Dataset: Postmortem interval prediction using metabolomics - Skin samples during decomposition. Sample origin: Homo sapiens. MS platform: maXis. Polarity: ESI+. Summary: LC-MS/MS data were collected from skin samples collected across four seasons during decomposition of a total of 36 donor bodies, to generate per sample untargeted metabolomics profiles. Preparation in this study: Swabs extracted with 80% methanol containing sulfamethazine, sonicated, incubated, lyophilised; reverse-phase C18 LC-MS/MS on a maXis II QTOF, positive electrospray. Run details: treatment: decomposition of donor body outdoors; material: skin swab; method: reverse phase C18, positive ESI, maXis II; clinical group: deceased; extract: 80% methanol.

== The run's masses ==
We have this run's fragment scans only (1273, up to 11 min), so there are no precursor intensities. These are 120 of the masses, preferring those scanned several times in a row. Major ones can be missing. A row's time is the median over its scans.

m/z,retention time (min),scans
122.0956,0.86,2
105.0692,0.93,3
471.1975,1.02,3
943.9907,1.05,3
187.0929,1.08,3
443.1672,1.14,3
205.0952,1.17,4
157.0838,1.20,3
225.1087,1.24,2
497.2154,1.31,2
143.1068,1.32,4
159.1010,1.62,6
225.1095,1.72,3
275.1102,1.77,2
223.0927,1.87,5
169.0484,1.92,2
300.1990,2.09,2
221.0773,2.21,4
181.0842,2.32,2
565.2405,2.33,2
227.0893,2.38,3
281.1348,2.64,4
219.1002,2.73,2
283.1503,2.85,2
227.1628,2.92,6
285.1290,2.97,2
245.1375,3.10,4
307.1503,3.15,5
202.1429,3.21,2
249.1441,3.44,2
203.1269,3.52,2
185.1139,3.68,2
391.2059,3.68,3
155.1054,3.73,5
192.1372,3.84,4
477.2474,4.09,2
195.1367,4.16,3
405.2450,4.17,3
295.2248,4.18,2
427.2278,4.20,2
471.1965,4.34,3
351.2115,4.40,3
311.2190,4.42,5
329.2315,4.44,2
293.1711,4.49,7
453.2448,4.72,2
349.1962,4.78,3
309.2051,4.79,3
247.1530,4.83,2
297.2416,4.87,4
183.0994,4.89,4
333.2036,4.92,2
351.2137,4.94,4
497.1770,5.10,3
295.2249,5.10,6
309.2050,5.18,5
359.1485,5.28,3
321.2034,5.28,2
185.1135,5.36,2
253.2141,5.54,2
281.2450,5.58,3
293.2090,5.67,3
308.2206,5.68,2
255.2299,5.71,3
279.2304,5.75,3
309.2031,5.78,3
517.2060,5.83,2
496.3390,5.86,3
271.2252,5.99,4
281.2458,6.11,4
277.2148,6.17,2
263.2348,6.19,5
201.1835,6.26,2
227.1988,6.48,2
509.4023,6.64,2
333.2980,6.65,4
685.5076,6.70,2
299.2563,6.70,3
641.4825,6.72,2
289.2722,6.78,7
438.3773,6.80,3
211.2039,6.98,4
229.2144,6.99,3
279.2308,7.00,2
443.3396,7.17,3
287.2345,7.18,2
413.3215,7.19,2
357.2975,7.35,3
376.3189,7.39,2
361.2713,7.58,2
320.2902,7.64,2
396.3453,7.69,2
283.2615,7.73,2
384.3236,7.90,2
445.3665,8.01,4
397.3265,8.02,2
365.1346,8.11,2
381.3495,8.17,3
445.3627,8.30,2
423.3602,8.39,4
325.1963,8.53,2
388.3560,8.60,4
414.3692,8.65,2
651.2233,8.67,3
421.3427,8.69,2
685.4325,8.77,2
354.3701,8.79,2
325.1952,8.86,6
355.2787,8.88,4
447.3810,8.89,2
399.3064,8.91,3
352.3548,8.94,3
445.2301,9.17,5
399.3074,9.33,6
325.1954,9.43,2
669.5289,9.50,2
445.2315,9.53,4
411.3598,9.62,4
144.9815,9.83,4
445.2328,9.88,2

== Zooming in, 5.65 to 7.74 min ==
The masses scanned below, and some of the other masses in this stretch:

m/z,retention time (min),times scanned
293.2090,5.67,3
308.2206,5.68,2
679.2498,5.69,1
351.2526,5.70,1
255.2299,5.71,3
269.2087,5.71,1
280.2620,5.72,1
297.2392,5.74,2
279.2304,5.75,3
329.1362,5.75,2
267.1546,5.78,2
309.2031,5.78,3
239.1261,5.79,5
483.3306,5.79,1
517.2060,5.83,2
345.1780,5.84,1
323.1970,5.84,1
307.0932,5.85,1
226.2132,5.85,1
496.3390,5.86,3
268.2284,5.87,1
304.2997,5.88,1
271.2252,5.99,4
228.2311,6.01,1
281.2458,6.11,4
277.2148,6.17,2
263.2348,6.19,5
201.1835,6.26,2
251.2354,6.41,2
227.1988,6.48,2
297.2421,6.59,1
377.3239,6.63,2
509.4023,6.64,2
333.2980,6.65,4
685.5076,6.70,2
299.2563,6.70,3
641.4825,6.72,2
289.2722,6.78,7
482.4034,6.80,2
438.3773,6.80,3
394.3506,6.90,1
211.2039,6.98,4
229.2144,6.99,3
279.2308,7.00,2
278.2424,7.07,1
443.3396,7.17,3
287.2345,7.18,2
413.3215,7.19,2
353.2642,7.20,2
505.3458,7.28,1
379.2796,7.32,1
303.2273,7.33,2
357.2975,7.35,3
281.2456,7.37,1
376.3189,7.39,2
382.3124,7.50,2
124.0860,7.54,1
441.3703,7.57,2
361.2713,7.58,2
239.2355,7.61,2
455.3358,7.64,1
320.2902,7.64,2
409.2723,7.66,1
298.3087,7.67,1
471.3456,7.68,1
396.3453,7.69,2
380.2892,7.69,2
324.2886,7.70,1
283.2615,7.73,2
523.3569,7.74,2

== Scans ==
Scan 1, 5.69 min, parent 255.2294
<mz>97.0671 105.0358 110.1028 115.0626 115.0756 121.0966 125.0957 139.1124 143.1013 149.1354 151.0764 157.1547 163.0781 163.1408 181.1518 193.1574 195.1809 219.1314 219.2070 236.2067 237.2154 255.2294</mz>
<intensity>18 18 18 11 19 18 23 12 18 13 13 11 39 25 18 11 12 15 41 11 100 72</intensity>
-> The ion is C16H31O2+. A better scan would help confirm this.

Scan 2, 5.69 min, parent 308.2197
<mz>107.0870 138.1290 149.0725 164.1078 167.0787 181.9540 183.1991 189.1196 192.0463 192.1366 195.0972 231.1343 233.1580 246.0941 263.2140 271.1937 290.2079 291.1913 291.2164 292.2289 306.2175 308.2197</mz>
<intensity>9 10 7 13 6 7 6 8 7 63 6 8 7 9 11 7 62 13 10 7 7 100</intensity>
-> Best ion formula, uncertain: C18H30NO3+. A better scan would help confirm this.

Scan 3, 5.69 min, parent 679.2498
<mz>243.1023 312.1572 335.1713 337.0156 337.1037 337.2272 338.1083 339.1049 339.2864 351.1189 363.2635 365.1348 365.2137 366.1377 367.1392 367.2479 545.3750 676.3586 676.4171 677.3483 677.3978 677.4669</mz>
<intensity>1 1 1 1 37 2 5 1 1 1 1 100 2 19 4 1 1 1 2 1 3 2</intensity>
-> [2M+Na]+ of C19H20O5; best candidate, uncertain: 2-(2-benzoyloxyethoxy)ethyl 4-methylbenzoate, Cc1ccc(C(=O)OCCOCCOC(=O)c2ccccc2)cc1. Likely class: Benzene and substituted derivatives. Another ion of the same compound would help confirm this.

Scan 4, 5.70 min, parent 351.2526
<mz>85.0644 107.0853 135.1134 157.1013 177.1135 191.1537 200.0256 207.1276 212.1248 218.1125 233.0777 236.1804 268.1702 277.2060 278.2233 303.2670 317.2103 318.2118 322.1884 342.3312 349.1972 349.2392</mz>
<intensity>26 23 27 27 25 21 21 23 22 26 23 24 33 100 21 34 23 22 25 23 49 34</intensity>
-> Best ion formula, uncertain: C21H35O4+. A better scan would help confirm this.

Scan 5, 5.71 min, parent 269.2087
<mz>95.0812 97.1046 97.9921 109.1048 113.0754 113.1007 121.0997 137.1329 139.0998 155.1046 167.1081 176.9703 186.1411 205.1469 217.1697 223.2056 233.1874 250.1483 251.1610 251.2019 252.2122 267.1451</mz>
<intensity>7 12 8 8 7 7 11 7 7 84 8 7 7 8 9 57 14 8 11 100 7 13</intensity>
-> The ion is C16H29O3+. A better scan would help confirm this.
Annotated peaks: 251.2019 C16H27O2+; 223.2056 C15H27O+; 167.1081 C10H15O2+; 137.1329 C10H17+; 121.0997 C9H13+
Structure candidates for C16H28O3 [M+H]+, most likely first: NP45, CC1(C)CCCC2(C)C1CCC(C)(O)C2CC(=O)O 11%; other 89%

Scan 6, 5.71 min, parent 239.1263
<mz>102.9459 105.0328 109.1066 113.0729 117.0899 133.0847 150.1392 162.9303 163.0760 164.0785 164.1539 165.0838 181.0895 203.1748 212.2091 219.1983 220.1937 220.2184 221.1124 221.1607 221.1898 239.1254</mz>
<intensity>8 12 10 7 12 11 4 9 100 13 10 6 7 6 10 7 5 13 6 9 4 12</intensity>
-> Best ion formula, uncertain: C13H19O4+.
Annotated peaks: 239.1254 precursor; 163.0760 C10H11O2+; 133.0847 C6H13O3+; 117.0899 C6H13O2+; 105.0328 C7H5O+
Structure candidates for C13H18O4 [M+H]+, most likely first: 1-(2-hydroxypropoxy)propan-2-yl benzoate, CC(O)COCC(C)OC(=O)c1ccccc1 14%; 1-(1-hydroxypropan-2-yloxy)propan-2-yl benzoate, CC(CO)OCC(C)OC(=O)c1ccccc1 5%; other 81%

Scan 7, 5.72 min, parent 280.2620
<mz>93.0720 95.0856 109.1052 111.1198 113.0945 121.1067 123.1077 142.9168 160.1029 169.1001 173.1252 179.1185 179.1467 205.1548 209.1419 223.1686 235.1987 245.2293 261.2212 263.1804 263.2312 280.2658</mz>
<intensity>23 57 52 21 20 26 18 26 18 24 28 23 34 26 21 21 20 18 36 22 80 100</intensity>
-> Best ion formula, uncertain: C18H34NO+.

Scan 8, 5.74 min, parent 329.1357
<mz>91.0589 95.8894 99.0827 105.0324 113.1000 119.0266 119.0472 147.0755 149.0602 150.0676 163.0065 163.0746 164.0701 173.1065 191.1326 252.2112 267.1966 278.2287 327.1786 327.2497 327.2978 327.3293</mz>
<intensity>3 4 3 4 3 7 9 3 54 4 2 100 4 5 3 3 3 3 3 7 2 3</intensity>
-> Best ion formula, uncertain: C19H21O5+. A better scan would help confirm this.
Annotated peaks: 163.0746 C10H11O2+; 149.0602 C9H9O2+; 105.0324 C7H5O+

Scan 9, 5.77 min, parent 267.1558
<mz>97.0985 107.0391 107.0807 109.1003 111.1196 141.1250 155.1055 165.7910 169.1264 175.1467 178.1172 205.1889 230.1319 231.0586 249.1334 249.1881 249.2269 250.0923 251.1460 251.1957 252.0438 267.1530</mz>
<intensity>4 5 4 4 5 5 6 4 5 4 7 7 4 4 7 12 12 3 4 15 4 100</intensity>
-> No formula scored well. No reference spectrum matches.

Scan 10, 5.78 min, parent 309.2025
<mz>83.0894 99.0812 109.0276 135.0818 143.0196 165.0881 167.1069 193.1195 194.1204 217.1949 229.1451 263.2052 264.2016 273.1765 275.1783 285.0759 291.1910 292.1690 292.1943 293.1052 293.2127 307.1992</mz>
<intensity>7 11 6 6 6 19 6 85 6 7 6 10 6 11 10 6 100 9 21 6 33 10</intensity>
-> Best ion formula, uncertain: C18H29O4+. A better scan would help confirm this.

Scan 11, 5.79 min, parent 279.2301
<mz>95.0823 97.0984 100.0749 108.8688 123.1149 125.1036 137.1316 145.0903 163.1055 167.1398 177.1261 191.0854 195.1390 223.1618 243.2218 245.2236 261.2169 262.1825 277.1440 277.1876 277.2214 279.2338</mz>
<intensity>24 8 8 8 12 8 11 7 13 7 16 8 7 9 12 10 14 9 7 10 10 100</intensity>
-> Best ion formula, uncertain: C18H31O2+. A better scan would help confirm this.

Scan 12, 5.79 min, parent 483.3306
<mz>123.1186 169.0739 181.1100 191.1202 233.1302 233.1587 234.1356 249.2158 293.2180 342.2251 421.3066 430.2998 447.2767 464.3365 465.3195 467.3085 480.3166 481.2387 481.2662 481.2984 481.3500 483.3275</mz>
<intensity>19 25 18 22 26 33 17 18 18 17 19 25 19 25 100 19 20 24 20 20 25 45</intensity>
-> Losses from the precursor: H2O to 465.3195. Small ions: 123.1186 C9H15+. No formula scored well. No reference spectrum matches.

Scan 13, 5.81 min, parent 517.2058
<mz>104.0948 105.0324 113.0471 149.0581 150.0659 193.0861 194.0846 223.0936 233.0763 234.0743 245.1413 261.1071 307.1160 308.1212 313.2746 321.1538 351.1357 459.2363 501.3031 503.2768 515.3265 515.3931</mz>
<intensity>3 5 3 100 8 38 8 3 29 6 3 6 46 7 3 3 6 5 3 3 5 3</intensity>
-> Best ion formula, uncertain: C27H33O10+. Likely class: Benzene and substituted derivatives. A better scan would help confirm this.
Annotated peaks: 351.1357 C25H19O2+; 307.1160 C16H19O6+; 193.0861 C11H13O3+; 149.0581 C9H9O2+; 105.0324 C7H5O+
Structure candidates for C27H32O10 [M+H]+, most likely first: O=C(CCCC(=O)OCCOCCOC(=O)c1ccccc1)OCCOCCOC(=O)c1ccccc1 (in silico) 12%; CC(C)(C(=O)OCCOCCOC(=O)c1ccccc1)C(=O)OCCOCCOC(=O)c1ccccc1 (in silico) 3%; other 85%

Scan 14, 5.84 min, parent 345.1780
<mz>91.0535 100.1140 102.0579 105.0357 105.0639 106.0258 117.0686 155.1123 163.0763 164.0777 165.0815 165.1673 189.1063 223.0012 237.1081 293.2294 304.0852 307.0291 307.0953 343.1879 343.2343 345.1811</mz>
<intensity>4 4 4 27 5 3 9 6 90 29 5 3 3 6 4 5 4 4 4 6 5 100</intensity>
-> Best ion formula, uncertain: C19H25N2O4+. A better scan would help confirm this.
Annotated peaks: 345.1811 precursor; 163.0763 C10H11O2+; 117.0686 C9H9+; 91.0535 C7H7+

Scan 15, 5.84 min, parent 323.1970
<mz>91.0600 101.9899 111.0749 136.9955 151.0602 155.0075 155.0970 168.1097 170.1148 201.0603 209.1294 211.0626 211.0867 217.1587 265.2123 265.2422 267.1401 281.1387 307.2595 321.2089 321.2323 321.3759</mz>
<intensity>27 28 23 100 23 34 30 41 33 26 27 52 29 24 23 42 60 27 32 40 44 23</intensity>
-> Best ion formula, uncertain: C15H32O5P+. A better scan would help confirm this. Some main peaks are unassigned, so the spectrum may be mixed.

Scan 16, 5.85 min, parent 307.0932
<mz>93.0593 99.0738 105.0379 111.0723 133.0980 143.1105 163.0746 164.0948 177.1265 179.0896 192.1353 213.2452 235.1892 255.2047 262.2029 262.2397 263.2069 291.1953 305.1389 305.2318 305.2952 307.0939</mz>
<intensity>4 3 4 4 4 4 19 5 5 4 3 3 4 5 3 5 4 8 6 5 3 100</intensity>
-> Best ion formula, uncertain: C17H16NaO4+.

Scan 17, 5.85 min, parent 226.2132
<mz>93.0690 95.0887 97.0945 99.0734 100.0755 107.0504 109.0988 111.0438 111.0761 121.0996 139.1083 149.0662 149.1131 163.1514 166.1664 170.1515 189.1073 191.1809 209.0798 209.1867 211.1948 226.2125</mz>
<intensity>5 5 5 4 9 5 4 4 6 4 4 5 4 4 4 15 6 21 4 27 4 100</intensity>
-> Losses from the precursor: NH3 to 209.1867, C4H8 to 170.1515. No formula scored well. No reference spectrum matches.

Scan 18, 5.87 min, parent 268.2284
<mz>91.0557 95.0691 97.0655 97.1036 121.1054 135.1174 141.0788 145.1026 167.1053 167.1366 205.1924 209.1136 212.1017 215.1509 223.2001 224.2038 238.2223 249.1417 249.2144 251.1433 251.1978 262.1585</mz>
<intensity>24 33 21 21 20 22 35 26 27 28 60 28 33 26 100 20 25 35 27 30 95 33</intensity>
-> Small ions: 135.1174 C10H15+. No formula scored well. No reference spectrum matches.

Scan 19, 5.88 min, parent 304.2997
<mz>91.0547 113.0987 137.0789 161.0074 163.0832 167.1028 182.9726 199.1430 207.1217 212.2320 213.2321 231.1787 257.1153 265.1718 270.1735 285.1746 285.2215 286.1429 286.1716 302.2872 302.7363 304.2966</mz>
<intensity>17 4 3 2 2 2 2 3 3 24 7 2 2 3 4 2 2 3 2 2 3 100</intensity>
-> Best ion formula, uncertain: C21H38N+.

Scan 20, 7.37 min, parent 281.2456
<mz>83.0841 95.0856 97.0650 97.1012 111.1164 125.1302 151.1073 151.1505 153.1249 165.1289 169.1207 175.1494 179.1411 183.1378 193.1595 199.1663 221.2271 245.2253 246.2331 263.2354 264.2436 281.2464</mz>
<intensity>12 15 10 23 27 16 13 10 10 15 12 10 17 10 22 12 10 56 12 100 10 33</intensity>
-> The ion is C18H33O2+. Likely class: Fatty Acyls.
Annotated peaks: 281.2464 precursor; 263.2354 C18H31O+; 245.2253 C18H29+; 221.2271 C16H29+; 193.1595 C13H21O+; 183.1378 C11H19O2+; 169.1207 C10H17O2+; 165.1289 C11H17O+; 111.1164 C8H15+; 97.1012 C7H13+; 97.0650 C6H9O+; 95.0856 C7H11+; 83.0841 C6H11+

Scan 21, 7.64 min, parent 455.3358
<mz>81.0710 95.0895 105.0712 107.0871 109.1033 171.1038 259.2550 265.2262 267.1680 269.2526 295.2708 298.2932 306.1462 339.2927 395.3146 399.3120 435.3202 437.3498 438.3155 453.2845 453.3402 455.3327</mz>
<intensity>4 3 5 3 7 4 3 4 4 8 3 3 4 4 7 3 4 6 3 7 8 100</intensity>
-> Best ion formula, uncertain: C24H48NaO6+. Another ion of the same compound would help confirm this.

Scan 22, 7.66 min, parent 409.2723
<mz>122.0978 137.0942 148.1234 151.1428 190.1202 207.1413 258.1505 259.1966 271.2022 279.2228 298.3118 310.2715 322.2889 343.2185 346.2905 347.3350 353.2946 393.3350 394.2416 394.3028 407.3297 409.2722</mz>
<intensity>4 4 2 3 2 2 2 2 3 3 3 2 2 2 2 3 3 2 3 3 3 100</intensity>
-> Best ion formula, uncertain: C25H38NaO3+. Another ion of the same compound would help confirm this.

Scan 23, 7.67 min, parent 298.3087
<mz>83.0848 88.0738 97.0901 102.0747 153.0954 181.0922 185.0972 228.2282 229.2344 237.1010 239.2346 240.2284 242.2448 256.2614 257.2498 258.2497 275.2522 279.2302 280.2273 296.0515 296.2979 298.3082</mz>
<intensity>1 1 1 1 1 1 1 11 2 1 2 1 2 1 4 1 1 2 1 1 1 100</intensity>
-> Best ion formula, uncertain: C19H40NO+.

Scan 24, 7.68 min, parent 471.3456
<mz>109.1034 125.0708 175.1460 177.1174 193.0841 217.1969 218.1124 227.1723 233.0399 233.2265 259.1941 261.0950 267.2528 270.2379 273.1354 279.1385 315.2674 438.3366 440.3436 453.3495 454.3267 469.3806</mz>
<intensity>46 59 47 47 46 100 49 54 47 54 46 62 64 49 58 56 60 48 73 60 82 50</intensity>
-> Best ion formula, uncertain: C30H47O4+. A better scan would help confirm this.

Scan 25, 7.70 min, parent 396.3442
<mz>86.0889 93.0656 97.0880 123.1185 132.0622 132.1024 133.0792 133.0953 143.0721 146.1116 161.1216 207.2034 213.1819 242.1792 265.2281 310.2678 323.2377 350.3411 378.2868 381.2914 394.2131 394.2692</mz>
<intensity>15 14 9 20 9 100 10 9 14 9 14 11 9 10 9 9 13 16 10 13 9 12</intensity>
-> Ion C24H46NO3+, likely [M+H]+ of C24H45NO3; structure open. A better scan would help confirm this.
Annotated peaks: 350.3411 C23H44NO+; 143.0721 C7H11O3+; 132.1024 C6H14NO2+; 123.1185 C9H15+

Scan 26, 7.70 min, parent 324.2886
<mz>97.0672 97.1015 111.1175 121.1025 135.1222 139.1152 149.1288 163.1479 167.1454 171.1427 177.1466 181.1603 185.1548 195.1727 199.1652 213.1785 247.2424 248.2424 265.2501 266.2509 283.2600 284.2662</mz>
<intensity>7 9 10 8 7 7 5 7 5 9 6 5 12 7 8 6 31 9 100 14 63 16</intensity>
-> Best ion formula, uncertain: C20H38NO2+.
Annotated peaks: 265.2501 C18H33O+; 247.2424 C18H31+; 195.1727 C13H23O+; 185.1548 C11H21O2+; 181.1603 C12H21O+; 163.1479 C12H19+; 121.1025 C9H13+; 111.1175 C8H15+; 97.1015 C7H13+

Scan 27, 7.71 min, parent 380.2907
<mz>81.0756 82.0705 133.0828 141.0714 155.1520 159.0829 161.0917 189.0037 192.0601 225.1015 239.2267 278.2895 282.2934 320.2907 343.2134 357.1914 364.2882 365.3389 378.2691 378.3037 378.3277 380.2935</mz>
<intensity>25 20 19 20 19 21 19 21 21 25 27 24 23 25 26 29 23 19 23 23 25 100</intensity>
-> Best ion formula, uncertain: C24H39NNaO+. Another ion of the same compound would help confirm this.

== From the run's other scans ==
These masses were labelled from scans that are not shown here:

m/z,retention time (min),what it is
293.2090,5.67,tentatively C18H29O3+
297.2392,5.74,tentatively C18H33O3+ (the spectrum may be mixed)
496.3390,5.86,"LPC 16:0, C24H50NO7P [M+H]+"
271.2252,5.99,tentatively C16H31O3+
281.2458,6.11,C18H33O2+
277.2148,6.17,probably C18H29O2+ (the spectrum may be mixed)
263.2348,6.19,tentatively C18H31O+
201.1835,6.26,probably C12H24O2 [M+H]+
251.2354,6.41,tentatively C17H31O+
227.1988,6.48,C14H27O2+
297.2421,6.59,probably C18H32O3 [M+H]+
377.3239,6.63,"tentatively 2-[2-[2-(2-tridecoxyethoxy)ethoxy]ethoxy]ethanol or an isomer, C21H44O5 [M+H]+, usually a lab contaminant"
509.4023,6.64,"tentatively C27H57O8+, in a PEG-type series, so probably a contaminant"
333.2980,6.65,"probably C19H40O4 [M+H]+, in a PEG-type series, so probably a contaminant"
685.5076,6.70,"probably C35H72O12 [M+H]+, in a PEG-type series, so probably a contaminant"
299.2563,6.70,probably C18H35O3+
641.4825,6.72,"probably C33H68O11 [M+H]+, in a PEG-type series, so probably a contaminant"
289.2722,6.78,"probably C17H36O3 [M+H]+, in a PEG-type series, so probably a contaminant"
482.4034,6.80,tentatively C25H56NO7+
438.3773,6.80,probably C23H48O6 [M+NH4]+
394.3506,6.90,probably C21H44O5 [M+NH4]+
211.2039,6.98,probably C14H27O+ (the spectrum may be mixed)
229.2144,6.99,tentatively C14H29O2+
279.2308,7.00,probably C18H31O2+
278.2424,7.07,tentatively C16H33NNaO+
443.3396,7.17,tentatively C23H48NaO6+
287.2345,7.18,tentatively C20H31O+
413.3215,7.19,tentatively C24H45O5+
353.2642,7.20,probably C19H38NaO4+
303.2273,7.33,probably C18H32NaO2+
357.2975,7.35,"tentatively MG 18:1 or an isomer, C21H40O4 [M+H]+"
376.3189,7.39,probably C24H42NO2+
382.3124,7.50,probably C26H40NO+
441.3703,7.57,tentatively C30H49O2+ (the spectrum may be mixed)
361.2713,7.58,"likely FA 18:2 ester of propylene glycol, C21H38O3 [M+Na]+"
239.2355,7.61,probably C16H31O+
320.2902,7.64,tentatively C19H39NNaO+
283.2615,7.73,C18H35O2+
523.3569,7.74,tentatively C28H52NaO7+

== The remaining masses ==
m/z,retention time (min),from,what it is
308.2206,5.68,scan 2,tentatively C18H30NO3+
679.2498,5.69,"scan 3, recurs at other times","tentatively 2-(2-benzoyloxyethoxy)ethyl 4-methylbenzoate, C19H20O5 [2M+Na]+, usually a lab contaminant (perhaps background, or a peak's tail)"
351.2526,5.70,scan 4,tentatively C21H35O4+
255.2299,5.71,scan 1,probably C16H31O2+
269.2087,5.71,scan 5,probably C16H29O3+
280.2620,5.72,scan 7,tentatively C18H34NO+
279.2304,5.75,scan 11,tentatively C18H31O2+
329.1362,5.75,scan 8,tentatively C19H21O5+
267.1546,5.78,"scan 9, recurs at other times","unknown (perhaps background, or a peak's tail)"
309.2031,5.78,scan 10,tentatively C18H29O4+
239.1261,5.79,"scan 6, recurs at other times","tentatively C13H19O4+ (perhaps background, or a peak's tail)"
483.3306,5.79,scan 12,unknown
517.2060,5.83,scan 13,tentatively C27H33O10+
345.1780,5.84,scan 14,tentatively C19H25N2O4+
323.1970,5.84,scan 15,tentatively C15H32O5P+ (the spectrum may be mixed)
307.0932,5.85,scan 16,tentatively C17H16NaO4+
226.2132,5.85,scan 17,unknown
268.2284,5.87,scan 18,unknown
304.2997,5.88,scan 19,tentatively C21H38N+
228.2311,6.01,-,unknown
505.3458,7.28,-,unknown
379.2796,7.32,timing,probably [M+Na]+ of the molecule that gives 357.2975 (tentatively MG 18:1 or an isomer)
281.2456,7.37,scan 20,C18H33O2+
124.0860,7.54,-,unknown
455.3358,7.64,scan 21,tentatively C24H48NaO6+
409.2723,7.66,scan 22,tentatively C25H38NaO3+
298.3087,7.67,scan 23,tentatively C19H40NO+
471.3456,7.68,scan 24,tentatively C30H47O4+
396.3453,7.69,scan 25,probably C24H45NO3 [M+H]+
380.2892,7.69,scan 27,tentatively C24H39NNaO+
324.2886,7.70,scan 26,tentatively C20H38NO2+

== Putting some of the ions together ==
- At 7.35 min, 2 masses probably come from one molecule, tentatively MG 18:1 or an isomer (C21H40O4): 357.2975 [M+H]+ and 379.2796 [M+Na]+.